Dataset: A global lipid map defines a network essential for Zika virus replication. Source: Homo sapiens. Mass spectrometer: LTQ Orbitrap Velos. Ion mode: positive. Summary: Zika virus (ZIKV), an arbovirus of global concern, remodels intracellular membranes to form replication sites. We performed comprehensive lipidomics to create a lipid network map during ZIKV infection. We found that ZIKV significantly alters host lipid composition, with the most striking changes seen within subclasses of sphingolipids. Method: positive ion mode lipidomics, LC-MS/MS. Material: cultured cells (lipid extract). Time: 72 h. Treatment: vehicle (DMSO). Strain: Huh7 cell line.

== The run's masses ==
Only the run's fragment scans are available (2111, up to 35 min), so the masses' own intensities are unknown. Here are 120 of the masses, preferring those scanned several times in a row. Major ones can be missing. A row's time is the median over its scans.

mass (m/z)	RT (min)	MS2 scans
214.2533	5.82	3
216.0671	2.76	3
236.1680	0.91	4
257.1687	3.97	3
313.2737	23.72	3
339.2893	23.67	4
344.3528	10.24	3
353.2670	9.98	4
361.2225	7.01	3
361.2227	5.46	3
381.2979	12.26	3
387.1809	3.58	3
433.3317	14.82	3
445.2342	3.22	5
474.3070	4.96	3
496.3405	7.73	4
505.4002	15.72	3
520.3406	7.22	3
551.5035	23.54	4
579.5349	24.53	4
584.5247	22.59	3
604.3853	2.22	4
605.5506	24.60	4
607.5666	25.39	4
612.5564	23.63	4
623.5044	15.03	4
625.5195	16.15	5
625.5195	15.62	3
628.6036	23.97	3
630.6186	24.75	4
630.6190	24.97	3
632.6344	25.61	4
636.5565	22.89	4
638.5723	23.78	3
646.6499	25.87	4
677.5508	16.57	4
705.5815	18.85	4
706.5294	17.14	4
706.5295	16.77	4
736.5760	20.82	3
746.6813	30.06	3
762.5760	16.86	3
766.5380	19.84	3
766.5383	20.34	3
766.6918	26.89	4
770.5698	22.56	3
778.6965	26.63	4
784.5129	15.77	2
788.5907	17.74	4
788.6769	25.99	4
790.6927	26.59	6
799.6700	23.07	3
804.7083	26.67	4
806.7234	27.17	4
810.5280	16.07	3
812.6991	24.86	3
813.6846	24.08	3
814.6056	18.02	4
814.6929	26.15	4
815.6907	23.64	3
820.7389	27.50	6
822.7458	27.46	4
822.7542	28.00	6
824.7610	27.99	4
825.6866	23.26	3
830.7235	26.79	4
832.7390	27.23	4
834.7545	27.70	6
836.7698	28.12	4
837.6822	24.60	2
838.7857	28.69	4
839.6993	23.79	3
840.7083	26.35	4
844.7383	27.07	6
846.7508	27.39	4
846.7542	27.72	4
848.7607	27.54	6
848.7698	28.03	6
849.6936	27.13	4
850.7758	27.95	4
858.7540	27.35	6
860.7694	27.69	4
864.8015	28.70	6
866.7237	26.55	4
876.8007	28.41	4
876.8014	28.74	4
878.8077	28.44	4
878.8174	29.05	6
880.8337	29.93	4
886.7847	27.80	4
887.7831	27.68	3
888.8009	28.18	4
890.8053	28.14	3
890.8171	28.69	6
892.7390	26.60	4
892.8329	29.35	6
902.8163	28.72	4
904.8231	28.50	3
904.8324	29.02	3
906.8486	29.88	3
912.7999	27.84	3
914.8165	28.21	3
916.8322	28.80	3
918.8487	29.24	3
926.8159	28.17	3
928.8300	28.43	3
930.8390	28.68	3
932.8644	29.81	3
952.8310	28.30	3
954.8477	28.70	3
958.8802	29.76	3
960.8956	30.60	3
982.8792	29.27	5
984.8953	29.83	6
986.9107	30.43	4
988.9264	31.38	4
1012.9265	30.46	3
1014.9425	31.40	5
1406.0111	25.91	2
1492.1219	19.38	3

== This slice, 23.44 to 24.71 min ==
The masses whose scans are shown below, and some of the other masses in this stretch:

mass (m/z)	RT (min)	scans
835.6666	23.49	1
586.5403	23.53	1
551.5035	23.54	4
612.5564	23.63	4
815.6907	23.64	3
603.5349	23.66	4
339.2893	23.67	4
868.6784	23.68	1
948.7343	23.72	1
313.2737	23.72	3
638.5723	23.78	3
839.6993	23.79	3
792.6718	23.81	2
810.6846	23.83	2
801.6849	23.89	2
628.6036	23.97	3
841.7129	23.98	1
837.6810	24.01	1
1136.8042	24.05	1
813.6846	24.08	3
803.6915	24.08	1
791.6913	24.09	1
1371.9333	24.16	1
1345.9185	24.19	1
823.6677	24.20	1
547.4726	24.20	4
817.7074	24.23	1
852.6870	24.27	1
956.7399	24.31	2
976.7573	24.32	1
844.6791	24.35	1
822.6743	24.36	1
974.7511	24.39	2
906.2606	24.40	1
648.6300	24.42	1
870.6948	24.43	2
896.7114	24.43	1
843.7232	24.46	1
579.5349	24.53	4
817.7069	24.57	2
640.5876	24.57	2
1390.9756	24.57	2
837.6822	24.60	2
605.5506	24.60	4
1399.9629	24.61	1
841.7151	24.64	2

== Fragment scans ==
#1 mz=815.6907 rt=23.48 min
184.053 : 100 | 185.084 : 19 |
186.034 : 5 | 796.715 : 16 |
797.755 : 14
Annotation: A weak lead: SM 42:2;O2, C47H93N2O6P, [M+H]+. The selected precursor is its M+2 isotope peak. Confidence 0.61.

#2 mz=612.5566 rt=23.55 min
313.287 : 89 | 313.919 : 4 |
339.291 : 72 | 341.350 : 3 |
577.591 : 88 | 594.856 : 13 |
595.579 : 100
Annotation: Best ion formula, uncertain: C37H74NO5+. Much of the strong signal is not assigned to this ion.

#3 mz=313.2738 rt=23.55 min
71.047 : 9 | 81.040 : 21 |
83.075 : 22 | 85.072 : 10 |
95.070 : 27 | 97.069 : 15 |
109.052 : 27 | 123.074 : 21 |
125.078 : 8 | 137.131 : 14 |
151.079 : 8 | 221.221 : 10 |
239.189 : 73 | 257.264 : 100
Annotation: Composition C19H37O3+; not identified further. A better scan would help confirm this. Much of the strong signal is not assigned to this ion.

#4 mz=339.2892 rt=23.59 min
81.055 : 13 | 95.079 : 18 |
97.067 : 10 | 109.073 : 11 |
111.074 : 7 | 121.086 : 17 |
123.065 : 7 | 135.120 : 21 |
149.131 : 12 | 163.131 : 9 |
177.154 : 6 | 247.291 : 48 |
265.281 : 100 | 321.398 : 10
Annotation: Composition C21H39O3+; not identified further. A better scan would help confirm this. Much of the strong signal is not assigned to this ion.

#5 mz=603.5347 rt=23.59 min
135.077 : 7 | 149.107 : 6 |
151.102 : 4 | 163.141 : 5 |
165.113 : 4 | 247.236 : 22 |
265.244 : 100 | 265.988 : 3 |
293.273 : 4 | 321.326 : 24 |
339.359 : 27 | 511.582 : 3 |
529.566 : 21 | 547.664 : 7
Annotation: Best ion formula, uncertain: C39H71O4+. Much of the strong signal is not assigned to this ion.

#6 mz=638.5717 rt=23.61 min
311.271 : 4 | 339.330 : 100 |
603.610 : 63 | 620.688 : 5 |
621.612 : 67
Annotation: Best ion formula, uncertain: C39H76NO5+. A better scan would help confirm this. Much of the strong signal is not assigned to this ion.

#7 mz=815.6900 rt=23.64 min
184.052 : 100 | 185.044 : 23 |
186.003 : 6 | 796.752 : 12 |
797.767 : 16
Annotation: Best ion formula, uncertain: C47H94N2O6P+. The selected precursor is its M+2 isotope peak. Confidence 0.50.

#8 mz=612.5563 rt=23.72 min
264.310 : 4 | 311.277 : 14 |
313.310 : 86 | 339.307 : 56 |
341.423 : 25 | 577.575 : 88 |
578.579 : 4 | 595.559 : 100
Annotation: Composition C37H74NO5+; not identified further. A better scan would help confirm this.

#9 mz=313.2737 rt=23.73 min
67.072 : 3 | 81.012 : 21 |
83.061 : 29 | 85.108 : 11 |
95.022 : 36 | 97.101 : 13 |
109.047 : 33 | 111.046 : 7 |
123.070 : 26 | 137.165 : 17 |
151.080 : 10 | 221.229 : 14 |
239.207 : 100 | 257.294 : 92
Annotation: Composition C19H37O3+; not identified further. A better scan would help confirm this. Much of the strong signal is not assigned to this ion.

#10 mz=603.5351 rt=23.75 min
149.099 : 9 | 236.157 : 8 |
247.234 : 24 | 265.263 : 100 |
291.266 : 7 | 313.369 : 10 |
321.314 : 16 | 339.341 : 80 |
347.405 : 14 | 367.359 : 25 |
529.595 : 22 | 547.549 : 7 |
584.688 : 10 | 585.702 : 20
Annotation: Best ion formula, uncertain: C39H71O4+. Much of the strong signal is not assigned to this ion.

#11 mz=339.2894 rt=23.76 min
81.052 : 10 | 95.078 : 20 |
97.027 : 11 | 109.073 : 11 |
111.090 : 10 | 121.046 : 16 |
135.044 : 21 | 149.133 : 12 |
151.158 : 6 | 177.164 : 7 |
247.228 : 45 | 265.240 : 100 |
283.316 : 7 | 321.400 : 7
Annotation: Best ion formula, uncertain: C21H39O3+. Possibly formed in the source. Much of the strong signal is not assigned to this ion.

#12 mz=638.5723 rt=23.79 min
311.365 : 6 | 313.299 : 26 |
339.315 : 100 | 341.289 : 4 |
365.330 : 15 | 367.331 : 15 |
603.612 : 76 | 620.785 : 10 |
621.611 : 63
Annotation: Best ion formula, uncertain: C39H76NO5+. A better scan would help confirm this.

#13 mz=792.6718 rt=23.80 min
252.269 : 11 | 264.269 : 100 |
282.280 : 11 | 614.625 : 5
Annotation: Likely the lipid HexCer 42:2;O2 (C48H91NO8, [M+H-H2O]+). Confidence 0.82.
Peak assignments: 614.625 = C42H80NO+; 282.280 = C18H36NO+; 264.269 = C18H34N+; 252.269 = C17H34N+

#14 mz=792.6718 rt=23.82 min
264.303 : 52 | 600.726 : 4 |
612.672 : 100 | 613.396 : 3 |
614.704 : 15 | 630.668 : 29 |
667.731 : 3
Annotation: Composition C48H90NO7+; not identified further. A better scan would help confirm this.

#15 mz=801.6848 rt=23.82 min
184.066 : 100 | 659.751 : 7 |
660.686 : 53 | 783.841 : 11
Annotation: Best ion formula, uncertain: C46H94N2O6P+. Confidence 0.56.

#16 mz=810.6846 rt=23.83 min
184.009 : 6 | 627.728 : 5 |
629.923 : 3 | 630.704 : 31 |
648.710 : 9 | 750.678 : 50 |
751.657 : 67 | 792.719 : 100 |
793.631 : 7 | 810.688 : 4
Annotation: Best ion formula, uncertain: C48H92NO8+. A better scan would help confirm this. Much of the strong signal is not assigned to this ion.

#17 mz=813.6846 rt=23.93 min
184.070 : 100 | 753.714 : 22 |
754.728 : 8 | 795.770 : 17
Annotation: Composition C47H94N2O6P+; not identified further.

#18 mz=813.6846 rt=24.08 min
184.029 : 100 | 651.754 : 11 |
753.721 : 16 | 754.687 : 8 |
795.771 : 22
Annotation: Ion C47H94N2O6P+, likely [M+H]+ of C47H93N2O6P; structure open. A better scan would help confirm this. Confidence 0.80.
Peak assignments: 754.687 = C46H93NO4P+; 184.029 = C8H9O3P+•

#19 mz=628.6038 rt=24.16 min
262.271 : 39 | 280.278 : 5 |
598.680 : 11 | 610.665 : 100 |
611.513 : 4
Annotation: Composition C42H78NO2+; not identified further. A better scan would help confirm this. Much of the strong signal is not assigned to this ion.

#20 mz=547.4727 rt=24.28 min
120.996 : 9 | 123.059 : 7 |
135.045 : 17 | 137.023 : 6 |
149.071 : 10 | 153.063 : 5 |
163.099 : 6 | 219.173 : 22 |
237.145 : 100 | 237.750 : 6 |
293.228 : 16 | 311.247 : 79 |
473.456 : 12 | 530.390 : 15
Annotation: Composition C35H63O4+; not identified further. A better scan would help confirm this. Much of the strong signal is not assigned to this ion.

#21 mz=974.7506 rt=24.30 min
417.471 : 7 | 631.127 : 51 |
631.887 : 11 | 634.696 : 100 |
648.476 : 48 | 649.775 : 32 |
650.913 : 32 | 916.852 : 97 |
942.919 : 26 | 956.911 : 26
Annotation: Best ion formula, uncertain: C54H104NO13+. A better scan would help confirm this.

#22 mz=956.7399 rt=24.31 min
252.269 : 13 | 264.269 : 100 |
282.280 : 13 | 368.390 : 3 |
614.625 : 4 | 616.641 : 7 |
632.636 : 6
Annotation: A weak lead: Hex2Cer 42:1;O2, C54H103NO13, [M+H-H2O]+. Confidence 0.67.
Peak assignments: 632.636 = C42H82NO2+; 616.641 = C42H82NO+; 282.280 = C18H36NO+; 264.269 = C18H34N+; 252.269 = C17H34N+

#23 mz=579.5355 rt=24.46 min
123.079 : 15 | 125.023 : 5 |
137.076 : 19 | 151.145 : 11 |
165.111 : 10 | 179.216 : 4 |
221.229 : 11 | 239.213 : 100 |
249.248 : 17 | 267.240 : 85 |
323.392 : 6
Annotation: Composition C37H71O4+; not identified further. A better scan would help confirm this.

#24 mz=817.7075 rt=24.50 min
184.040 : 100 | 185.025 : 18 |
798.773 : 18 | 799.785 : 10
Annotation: Best ion formula, uncertain: C47H96N2O6P+. The selected precursor is its M+2 isotope peak.

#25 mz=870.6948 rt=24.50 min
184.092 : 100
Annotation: Best ion formula, uncertain: C50H97NO8P+. Much of the strong signal is not assigned to this ion.

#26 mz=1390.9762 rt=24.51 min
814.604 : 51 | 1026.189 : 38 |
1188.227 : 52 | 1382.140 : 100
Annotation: Best ion formula, uncertain: C75H142NO17P2+. This ion alone may not settle the call.

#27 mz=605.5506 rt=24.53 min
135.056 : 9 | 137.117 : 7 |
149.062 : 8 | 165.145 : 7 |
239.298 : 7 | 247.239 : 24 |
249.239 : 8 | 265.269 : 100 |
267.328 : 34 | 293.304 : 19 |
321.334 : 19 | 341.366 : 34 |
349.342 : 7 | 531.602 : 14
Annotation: Best ion formula, uncertain: C39H73O4+.

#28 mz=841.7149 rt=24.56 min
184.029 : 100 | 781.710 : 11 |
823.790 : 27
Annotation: Likely the lipid SM 44:2;O2 (C49H97N2O6P, [M+H]+). A better scan would help confirm this. Confidence 0.74.
Peak assignments: 184.029 = C8H9O3P+•

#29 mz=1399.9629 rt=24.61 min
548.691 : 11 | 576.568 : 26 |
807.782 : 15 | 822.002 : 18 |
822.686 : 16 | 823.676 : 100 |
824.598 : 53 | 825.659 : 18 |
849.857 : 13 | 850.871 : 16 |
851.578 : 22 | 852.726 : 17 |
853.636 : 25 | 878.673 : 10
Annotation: Best ion formula, uncertain: C77H141O17P2+. This ion alone may not settle the call. Much of the strong signal is not assigned to this ion.

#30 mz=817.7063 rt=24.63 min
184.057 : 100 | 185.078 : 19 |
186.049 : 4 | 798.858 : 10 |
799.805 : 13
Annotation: Best ion formula, uncertain: C47H96N2O6P+. The selected precursor is its M+2 isotope peak.

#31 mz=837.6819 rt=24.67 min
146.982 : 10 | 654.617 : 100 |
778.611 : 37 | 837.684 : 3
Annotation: Likely the lipid SM 42:1;O2 (C47H95N2O6P, [M+Na]+). Confidence 0.83.
Peak assignments: 837.684 = C47H95N2NaO6P+ precursor; 778.611 = C44H86NNaO6P+; 146.982 = C2H5NaO4P+

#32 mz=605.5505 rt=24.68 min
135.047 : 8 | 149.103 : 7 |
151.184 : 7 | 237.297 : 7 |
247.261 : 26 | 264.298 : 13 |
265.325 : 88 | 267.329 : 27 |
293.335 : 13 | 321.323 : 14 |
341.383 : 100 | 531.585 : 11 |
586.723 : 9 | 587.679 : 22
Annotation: Composition C39H73O4+; not identified further. A better scan would help confirm this. Much of the strong signal is not assigned to this ion.

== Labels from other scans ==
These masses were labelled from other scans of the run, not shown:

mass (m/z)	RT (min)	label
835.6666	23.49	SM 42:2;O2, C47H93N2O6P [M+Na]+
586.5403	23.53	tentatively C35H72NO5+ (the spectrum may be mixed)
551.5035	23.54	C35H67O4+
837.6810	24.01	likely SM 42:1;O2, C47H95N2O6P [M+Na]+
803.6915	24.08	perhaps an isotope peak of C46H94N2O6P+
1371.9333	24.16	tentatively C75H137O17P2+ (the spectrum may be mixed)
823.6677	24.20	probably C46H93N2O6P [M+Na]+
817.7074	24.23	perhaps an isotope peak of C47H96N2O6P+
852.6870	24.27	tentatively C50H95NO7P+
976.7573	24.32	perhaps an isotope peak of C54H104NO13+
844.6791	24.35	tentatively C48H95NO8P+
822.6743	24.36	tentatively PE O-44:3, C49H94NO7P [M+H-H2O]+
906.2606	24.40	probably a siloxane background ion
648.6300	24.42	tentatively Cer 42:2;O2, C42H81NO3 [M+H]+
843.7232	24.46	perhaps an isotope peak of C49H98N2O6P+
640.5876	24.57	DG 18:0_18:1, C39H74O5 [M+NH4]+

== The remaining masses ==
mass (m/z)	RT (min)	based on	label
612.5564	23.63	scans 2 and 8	tentatively C37H74NO5+ (the spectrum may be mixed)
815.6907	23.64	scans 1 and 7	perhaps an isotope peak of C47H94N2O6P+
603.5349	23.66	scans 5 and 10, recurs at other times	tentatively C39H71O4+ (the spectrum may be mixed) (perhaps background, or a peak's tail)
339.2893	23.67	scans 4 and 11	probably C21H39O3+ (the spectrum may be mixed)
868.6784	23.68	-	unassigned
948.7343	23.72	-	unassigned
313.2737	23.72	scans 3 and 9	probably C19H37O3+ (the spectrum may be mixed)
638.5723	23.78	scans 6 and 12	tentatively C39H76NO5+ (the spectrum may be mixed)
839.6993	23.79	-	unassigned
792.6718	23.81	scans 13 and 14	likely HexCer 42:2;O2, C48H91NO8 [M+H-H2O]+
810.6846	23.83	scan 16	tentatively C48H92NO8+ (the spectrum may be mixed)
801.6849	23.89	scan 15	tentatively C46H94N2O6P+
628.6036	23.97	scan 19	probably C42H78NO2+ (the spectrum may be mixed)
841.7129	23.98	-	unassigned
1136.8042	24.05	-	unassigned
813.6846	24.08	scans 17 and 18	probably C47H93N2O6P [M+H]+
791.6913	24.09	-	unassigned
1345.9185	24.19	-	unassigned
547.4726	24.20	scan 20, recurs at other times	probably C35H63O4+ (the spectrum may be mixed) (perhaps background, or a peak's tail)
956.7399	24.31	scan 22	tentatively Hex2Cer 42:1;O2, C54H103NO13 [M+H-H2O]+
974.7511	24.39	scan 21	tentatively C54H104NO13+
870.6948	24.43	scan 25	tentatively C50H97NO8P+ (the spectrum may be mixed)
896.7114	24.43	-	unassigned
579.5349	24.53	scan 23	probably C37H71O4+
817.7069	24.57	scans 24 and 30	perhaps an isotope peak of C47H96N2O6P+
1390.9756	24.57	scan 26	tentatively C75H142NO17P2+
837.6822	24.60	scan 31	likely SM 42:1;O2, C47H95N2O6P [M+Na]+
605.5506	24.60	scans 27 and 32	tentatively C39H73O4+
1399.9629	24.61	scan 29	tentatively C77H141O17P2+ (the spectrum may be mixed)
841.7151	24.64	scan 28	likely SM 44:2;O2, C49H97N2O6P [M+H]+